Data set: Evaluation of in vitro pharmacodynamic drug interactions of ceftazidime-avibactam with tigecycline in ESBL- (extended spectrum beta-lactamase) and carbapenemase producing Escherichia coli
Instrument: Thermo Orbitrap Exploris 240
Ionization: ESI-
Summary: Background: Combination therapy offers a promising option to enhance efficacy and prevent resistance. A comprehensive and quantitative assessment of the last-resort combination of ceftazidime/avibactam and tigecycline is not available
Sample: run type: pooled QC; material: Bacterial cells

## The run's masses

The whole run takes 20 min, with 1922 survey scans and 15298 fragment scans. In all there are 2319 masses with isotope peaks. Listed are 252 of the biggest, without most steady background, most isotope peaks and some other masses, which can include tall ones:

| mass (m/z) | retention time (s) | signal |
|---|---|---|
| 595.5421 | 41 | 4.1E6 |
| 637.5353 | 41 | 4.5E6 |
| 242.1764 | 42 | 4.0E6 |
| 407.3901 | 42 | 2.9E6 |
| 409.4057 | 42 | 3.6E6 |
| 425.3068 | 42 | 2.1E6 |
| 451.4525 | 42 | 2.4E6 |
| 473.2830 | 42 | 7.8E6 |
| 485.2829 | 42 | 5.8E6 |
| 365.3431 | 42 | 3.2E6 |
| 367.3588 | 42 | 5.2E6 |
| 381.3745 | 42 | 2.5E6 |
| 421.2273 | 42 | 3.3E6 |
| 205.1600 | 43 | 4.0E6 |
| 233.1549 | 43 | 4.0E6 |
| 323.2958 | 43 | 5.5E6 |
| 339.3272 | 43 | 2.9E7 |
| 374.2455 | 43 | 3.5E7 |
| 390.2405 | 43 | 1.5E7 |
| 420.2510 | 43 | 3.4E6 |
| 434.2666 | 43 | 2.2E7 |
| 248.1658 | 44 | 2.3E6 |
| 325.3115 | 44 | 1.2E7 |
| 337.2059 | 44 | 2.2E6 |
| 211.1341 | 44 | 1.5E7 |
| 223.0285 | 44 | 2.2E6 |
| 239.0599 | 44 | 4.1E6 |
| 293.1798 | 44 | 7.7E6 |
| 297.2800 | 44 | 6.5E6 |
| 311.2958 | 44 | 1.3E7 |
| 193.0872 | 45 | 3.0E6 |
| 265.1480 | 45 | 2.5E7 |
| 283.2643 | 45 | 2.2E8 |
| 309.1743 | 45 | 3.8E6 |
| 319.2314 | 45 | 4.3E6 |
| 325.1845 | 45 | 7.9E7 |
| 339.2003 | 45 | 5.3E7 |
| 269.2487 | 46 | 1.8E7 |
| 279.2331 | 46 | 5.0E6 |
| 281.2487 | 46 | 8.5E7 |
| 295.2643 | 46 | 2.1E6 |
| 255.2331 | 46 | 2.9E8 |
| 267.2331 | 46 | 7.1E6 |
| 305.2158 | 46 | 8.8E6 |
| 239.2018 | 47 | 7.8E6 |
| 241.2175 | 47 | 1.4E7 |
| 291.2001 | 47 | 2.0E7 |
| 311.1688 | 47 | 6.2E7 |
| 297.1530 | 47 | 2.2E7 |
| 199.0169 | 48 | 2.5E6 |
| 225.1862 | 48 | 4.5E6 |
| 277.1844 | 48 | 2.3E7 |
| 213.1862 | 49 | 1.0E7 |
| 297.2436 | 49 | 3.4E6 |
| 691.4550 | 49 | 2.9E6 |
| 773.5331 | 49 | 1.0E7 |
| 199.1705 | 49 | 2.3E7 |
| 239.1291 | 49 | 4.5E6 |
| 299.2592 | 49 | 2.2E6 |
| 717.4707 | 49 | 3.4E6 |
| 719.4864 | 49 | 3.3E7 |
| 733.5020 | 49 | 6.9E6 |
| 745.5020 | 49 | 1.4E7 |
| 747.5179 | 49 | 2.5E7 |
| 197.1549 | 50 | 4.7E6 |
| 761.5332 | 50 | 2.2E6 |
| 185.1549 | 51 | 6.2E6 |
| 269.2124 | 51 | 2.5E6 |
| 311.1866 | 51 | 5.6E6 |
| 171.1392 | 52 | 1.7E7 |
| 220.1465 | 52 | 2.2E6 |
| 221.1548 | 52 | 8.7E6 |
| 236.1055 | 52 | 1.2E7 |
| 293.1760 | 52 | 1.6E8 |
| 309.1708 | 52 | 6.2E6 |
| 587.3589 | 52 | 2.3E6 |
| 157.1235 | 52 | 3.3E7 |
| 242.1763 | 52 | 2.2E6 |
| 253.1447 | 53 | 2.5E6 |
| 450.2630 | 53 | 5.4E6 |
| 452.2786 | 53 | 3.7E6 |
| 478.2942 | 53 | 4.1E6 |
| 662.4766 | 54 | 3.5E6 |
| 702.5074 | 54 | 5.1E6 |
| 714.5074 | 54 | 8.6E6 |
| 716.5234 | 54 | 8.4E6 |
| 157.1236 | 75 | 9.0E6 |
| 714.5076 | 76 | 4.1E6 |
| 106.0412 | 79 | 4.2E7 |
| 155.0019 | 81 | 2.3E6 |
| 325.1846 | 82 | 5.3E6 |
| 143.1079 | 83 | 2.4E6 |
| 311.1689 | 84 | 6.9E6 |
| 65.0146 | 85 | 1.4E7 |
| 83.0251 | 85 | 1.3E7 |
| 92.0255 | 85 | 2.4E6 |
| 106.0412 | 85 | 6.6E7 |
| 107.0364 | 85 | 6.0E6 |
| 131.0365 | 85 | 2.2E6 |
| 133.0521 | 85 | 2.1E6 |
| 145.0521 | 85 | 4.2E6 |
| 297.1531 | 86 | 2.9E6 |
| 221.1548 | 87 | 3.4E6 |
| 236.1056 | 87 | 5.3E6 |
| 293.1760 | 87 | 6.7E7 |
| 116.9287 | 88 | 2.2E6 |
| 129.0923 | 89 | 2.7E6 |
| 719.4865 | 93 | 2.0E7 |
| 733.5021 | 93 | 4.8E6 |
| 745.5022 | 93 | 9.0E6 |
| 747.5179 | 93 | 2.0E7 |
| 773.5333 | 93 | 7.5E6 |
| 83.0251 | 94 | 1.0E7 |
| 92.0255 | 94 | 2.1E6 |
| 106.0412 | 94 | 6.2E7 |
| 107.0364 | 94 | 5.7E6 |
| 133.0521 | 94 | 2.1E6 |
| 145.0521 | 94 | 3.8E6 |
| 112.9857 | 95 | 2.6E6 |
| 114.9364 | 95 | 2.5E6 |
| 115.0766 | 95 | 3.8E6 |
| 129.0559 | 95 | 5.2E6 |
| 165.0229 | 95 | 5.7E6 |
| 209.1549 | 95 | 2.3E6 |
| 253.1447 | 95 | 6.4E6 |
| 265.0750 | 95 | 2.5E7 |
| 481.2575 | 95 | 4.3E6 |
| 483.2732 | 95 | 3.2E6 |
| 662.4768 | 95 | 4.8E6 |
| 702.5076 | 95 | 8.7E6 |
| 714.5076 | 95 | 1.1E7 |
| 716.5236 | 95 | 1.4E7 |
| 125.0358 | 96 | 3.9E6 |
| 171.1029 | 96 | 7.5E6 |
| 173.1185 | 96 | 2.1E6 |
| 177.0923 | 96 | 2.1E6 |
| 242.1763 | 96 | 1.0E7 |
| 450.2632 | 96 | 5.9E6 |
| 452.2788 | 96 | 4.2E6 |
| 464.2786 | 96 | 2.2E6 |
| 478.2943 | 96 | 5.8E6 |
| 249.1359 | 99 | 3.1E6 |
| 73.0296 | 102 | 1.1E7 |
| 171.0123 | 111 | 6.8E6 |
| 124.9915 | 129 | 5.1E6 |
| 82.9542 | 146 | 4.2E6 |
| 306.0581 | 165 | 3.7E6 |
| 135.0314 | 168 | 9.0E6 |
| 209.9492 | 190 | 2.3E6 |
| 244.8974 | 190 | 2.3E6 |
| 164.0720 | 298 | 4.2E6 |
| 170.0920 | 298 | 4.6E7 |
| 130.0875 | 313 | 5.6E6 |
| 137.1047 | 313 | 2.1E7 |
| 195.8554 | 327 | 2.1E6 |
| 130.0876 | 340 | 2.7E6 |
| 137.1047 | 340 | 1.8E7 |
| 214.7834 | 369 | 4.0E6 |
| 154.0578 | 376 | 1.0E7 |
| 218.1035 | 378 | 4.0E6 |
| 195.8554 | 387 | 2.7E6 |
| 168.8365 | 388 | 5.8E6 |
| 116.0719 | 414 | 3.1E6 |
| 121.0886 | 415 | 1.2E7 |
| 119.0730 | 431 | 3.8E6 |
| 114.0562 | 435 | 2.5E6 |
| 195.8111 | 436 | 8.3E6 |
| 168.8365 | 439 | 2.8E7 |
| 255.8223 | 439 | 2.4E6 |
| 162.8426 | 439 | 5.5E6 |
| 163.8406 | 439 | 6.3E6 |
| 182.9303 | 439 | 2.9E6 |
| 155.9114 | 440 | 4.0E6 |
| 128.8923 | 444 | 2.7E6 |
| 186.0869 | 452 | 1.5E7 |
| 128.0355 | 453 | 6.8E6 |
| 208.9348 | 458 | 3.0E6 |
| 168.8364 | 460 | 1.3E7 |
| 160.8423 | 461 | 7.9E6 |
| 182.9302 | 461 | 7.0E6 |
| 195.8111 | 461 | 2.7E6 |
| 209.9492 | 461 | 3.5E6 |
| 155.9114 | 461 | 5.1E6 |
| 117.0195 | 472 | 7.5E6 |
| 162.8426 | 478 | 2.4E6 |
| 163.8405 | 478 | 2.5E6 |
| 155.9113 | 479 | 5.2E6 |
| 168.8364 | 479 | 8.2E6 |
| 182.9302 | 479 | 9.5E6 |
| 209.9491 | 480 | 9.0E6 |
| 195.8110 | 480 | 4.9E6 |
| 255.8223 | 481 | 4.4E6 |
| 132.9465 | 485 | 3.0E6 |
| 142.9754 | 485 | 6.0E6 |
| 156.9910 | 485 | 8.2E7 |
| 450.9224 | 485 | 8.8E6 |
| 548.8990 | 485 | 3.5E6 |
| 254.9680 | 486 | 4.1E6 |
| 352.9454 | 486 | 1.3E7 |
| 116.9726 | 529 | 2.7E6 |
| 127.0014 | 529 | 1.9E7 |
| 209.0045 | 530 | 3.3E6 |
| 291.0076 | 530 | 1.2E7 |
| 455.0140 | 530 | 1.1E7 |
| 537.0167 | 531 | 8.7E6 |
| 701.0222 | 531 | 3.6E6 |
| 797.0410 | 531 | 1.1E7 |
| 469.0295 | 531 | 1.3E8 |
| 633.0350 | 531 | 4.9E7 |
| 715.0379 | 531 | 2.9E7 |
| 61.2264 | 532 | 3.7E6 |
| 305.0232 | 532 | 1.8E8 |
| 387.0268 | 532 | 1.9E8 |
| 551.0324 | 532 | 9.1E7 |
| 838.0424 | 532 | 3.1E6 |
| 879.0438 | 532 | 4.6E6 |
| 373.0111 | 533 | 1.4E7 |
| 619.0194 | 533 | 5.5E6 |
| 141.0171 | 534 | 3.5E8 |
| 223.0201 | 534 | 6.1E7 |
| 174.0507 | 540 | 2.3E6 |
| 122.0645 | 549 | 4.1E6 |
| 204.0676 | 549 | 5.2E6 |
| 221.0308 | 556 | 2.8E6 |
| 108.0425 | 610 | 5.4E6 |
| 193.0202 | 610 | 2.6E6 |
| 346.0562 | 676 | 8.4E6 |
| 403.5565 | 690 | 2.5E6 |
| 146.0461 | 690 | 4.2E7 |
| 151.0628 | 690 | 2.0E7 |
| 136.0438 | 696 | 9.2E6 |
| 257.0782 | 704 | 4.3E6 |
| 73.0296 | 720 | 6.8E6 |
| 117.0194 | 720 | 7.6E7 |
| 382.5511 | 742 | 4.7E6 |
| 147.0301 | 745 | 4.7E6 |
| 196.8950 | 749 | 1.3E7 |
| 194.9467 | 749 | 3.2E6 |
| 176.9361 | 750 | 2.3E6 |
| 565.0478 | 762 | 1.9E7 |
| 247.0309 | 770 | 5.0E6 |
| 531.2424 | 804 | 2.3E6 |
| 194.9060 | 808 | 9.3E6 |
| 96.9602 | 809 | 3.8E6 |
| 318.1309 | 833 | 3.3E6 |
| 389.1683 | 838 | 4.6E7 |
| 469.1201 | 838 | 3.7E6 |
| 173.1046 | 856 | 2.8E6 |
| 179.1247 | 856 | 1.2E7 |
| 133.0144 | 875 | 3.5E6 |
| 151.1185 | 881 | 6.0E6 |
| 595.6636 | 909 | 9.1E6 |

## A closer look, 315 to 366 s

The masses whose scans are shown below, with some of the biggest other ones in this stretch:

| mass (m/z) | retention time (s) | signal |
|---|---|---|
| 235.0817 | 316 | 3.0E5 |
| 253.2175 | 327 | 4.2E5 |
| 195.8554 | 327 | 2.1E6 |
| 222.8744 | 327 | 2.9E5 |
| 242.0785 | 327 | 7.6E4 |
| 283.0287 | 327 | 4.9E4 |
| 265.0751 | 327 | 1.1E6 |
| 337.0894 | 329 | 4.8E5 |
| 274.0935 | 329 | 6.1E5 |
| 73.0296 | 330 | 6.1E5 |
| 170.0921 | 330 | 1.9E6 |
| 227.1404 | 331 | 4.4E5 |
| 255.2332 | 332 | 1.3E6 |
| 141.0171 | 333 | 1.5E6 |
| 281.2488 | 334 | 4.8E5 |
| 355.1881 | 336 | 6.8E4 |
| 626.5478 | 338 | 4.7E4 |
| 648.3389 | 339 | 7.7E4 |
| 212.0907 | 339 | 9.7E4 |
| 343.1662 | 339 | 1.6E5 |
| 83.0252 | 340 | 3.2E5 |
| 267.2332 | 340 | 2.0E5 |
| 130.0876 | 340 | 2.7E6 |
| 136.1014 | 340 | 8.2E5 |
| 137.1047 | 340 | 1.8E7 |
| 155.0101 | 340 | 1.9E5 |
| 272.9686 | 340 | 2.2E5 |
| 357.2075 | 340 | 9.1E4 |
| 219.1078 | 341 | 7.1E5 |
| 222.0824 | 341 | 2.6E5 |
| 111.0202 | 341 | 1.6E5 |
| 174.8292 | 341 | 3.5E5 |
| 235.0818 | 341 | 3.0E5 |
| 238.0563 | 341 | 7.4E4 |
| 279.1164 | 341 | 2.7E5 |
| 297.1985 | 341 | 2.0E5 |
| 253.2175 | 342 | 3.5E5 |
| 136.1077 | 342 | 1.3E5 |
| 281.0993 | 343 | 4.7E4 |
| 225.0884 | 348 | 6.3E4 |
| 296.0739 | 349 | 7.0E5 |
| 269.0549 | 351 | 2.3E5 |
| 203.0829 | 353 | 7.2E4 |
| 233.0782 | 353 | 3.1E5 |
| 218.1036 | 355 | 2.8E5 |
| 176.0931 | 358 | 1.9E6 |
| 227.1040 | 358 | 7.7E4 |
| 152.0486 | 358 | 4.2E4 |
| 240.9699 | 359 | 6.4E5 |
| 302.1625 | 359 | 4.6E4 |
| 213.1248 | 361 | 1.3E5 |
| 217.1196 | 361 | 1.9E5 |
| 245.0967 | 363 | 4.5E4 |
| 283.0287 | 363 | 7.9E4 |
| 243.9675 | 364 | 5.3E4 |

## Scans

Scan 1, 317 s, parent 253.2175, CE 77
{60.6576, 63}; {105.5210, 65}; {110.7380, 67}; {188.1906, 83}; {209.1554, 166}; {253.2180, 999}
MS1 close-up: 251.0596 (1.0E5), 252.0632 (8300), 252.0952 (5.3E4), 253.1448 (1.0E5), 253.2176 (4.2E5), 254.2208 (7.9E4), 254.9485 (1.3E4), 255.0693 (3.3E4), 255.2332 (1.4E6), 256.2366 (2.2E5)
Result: The ion is C16H29O2-. This scan alone may not settle the call.

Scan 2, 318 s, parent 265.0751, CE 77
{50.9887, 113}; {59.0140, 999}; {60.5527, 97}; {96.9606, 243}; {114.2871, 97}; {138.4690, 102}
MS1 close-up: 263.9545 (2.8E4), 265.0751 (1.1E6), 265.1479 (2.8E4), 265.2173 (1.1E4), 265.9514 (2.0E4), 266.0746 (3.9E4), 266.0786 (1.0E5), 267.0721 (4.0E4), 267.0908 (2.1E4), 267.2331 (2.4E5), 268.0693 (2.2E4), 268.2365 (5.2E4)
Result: Likely formula C10H18O6S ([M-H]-, ion C10H17O6S-).
Assigned peaks: 59.0140 = C2H3O2-; 96.9606 = HO4S-

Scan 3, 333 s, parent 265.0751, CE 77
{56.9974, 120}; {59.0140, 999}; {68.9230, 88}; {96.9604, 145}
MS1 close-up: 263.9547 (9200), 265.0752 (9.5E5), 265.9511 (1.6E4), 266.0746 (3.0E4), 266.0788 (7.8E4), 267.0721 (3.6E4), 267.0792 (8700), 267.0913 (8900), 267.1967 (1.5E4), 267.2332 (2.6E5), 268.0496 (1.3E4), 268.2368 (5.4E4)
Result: Likely formula C10H18O6S ([M-H]-, ion C10H17O6S-).
Assigned peaks: 56.9974 = C2HO2-; 59.0140 = C2H3O2-; 96.9604 = HO4S-

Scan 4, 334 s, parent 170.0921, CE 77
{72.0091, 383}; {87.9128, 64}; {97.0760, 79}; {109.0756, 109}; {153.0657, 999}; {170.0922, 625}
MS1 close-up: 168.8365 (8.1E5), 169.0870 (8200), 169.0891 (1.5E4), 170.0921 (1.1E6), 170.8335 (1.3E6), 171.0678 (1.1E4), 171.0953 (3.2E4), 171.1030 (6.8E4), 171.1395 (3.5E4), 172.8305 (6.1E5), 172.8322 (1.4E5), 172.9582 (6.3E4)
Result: Losses from the precursor: NH3 to 153.0657.

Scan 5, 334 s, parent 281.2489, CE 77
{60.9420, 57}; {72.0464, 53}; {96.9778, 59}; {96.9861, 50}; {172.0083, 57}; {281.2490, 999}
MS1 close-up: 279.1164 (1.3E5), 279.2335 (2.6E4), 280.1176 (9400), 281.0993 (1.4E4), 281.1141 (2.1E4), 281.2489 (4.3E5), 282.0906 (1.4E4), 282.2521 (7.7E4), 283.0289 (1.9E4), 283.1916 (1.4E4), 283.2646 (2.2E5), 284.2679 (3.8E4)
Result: The ion is C18H33O2-.

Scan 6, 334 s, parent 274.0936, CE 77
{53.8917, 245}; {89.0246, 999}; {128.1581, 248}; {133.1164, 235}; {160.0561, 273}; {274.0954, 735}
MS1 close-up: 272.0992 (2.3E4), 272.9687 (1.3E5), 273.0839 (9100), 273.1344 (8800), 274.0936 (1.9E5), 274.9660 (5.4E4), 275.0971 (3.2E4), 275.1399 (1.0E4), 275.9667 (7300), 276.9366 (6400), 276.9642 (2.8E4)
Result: Ranked ion formulas (unconfirmed): C11H16NO7- 0.28.

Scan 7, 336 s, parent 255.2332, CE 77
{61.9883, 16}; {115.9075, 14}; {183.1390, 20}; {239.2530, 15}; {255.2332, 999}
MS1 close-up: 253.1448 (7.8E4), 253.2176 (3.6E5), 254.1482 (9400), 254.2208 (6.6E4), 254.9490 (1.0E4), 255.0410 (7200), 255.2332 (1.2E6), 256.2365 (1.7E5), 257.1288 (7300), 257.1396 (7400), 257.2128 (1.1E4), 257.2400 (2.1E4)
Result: The ion is C16H31O2-.

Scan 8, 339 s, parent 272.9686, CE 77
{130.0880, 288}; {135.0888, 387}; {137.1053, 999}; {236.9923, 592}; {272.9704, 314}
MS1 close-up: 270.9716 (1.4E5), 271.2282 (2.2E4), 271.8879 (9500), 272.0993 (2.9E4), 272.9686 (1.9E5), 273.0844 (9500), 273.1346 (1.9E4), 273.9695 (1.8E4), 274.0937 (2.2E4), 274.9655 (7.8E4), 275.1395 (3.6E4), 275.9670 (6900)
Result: Tentative composition C7H9Cl2N2O3S-. The selected precursor is its M+2 isotope peak.

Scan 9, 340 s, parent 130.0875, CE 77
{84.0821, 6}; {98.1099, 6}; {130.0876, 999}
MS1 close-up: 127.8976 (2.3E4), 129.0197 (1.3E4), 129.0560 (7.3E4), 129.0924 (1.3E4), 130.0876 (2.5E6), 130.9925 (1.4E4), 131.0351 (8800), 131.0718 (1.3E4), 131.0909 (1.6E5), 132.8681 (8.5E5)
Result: The ion is C6H12NO2-. This scan alone may not settle the call.
Assigned peaks: 84.0821 = C5H10N- (loss of CH2O2); 130.0876 = precursor

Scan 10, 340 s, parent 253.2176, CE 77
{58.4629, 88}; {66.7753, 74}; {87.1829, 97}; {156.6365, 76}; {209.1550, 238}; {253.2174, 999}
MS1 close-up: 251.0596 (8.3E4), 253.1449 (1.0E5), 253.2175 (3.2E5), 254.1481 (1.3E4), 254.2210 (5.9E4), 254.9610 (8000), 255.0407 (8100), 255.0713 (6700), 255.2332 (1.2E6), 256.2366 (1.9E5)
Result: The ion is C16H29O2-. This scan alone may not settle the call.

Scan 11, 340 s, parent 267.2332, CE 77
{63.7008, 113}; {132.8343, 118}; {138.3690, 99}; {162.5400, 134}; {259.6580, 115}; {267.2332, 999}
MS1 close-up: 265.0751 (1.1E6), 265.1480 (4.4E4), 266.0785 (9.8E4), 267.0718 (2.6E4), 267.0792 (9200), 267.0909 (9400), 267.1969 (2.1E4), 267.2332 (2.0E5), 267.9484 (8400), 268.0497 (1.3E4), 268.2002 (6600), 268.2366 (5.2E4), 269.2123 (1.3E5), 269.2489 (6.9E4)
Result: Tentative composition C17H31O2-. This scan alone may not settle the call.

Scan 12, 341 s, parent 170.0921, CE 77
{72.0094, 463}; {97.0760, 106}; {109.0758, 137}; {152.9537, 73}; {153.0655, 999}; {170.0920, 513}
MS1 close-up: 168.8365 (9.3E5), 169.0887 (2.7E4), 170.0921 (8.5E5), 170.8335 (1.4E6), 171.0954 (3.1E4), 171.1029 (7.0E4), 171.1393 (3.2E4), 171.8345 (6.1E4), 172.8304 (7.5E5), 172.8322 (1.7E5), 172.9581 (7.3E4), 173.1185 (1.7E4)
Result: Losses from the precursor: NH3 to 153.0655.

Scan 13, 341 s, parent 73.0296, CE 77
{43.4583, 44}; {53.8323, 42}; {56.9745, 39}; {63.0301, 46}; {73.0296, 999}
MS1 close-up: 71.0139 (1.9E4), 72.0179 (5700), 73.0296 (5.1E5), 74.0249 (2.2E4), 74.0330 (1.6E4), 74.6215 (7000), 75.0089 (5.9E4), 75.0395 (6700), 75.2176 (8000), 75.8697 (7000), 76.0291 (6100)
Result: Tentative composition C3H5O2-. This scan alone may not settle the call.

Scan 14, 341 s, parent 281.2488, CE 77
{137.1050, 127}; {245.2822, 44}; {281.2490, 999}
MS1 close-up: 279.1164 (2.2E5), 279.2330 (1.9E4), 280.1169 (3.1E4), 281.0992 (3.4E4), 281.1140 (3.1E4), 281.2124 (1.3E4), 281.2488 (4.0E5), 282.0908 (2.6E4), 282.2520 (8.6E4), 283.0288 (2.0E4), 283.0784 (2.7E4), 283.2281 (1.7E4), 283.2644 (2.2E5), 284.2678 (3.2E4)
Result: Tentative composition C18H33O2-. This scan alone may not settle the call.

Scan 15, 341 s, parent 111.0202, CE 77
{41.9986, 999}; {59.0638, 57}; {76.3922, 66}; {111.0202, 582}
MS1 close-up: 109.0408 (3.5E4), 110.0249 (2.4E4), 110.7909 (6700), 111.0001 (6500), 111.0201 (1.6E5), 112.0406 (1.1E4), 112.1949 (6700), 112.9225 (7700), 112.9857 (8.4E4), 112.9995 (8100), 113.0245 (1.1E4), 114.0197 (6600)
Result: The ion is C4H3N2O2-. This scan alone may not settle the call.
Assigned peaks: 41.9986 = CNO- (loss of C3H3NO); 111.0202 = precursor

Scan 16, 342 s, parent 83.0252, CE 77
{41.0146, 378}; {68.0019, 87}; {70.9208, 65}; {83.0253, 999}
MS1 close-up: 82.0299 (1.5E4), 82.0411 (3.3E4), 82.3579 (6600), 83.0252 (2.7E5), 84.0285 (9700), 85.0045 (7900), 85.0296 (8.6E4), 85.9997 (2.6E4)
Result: Likely formula C3H4N2O ([M-H]-, ion C3H3N2O-).
Assigned peaks: 68.0019 = C2N2O-•; 83.0253 = precursor
Structure candidates for C3H4N2O [M-H]-, most likely first: 1,3-Dihydroimidazol-2-one, O=c1[nH]cc[nH]1 (0.28); Cyanoacetamide, N#CCC(N)=O (0.04); none of these (0.68)

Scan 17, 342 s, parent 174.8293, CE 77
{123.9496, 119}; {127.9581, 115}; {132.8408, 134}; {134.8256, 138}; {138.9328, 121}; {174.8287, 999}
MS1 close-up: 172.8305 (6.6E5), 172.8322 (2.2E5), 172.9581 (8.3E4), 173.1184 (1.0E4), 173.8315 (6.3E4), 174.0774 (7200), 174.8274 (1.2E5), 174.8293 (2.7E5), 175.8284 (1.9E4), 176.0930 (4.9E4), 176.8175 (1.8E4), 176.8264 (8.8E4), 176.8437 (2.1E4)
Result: Likely inorganic or metal-containing ion.

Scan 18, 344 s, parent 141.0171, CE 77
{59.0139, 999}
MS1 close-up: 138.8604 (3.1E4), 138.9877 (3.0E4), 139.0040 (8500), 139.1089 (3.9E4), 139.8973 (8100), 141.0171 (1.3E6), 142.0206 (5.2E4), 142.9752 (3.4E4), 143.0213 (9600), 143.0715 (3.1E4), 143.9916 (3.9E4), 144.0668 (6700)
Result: Tentative composition C4H6NaO4-. Another ion of the same compound would help confirm this.
Assigned peaks: 59.0139 = C2H3O2- (loss of C2H3NaO2)

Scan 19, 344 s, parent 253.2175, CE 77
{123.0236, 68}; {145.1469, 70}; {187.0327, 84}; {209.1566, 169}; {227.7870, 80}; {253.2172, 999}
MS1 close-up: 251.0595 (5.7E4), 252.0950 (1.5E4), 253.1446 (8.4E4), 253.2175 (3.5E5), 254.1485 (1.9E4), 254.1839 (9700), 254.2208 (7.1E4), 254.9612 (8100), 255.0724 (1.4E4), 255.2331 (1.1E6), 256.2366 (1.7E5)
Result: Likely formula C16H30O2 ([M-H]-, ion C16H29O2-).

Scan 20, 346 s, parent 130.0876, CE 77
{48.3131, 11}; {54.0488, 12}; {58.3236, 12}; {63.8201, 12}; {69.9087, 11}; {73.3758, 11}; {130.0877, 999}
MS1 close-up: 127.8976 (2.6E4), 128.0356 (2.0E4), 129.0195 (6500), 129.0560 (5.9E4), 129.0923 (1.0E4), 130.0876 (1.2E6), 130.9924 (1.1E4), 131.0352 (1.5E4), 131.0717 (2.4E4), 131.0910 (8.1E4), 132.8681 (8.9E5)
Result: The ion is C6H12NO2-. This scan alone may not settle the call.

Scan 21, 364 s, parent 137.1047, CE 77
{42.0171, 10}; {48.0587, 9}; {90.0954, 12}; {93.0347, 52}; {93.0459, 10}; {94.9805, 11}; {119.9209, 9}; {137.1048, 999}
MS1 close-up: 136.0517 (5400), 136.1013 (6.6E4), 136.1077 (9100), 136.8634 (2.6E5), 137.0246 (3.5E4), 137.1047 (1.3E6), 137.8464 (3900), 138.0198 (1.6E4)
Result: Not annotated.

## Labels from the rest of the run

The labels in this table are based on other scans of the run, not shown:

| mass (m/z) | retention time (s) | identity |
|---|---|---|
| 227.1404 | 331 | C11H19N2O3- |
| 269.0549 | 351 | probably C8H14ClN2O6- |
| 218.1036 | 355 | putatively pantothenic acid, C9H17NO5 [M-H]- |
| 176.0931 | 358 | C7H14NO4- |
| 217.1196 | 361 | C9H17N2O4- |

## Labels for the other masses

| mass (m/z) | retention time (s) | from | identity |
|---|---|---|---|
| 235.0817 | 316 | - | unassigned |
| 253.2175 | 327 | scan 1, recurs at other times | probably C16H29O2- (perhaps background, or a peak's tail) |
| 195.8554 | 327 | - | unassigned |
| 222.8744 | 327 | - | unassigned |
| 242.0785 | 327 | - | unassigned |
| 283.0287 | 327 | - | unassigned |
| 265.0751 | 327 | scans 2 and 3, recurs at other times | probably C10H18O6S [M-H]- (perhaps background, or a peak's tail) |
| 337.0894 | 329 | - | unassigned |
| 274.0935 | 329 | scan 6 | unassigned |
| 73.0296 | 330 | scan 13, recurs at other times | tentatively C3H5O2- (perhaps background, or a peak's tail) |
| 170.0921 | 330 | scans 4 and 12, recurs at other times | unassigned (perhaps background, or a peak's tail) |
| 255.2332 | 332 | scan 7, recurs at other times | probably C16H31O2- (perhaps background, or a peak's tail) |
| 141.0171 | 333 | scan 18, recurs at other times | tentatively C4H6NaO4- (perhaps background, or a peak's tail) |
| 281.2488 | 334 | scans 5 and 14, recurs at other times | probably C18H33O2- (perhaps background, or a peak's tail) |
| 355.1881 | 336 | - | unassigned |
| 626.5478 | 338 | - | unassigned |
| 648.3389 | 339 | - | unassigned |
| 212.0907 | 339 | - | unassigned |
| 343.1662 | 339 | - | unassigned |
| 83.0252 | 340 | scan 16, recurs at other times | probably C3H4N2O [M-H]- (perhaps background, or a peak's tail) |
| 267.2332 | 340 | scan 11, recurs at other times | tentatively C17H31O2- (perhaps background, or a peak's tail) |
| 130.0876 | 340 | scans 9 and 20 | probably C6H12NO2- |
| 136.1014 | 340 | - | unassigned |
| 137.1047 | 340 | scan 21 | unassigned |
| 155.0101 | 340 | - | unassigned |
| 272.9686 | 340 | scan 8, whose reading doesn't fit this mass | unassigned |
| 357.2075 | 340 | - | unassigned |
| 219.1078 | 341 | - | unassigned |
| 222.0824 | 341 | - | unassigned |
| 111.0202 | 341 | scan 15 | probably C4H3N2O2- |
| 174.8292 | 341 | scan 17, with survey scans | probably an isotope peak of 172.8304 |
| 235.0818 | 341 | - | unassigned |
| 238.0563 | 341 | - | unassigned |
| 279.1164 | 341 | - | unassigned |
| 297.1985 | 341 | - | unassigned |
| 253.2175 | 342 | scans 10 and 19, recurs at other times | probably C16H30O2 [M-H]- (perhaps background, or a peak's tail) |
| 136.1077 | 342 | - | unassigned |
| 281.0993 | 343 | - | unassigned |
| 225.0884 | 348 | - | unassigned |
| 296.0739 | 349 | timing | probably [M+NO3]- of the molecule that gives 269.0549 (C8H14N2O6) |
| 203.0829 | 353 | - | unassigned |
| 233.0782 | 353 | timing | probably [M-H]- of the molecule that gives 269.0549 (C8H14N2O6) |
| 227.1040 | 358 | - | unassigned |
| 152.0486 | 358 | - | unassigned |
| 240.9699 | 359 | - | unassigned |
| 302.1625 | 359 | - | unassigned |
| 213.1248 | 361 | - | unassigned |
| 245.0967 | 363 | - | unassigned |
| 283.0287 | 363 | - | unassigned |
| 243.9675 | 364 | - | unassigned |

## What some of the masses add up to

- At 351 s, 3 masses probably come from one molecule, C8H14N2O6: 269.0549 [M+Cl]-, 233.0782 [M-H]- and 296.0739 [M+NO3]-.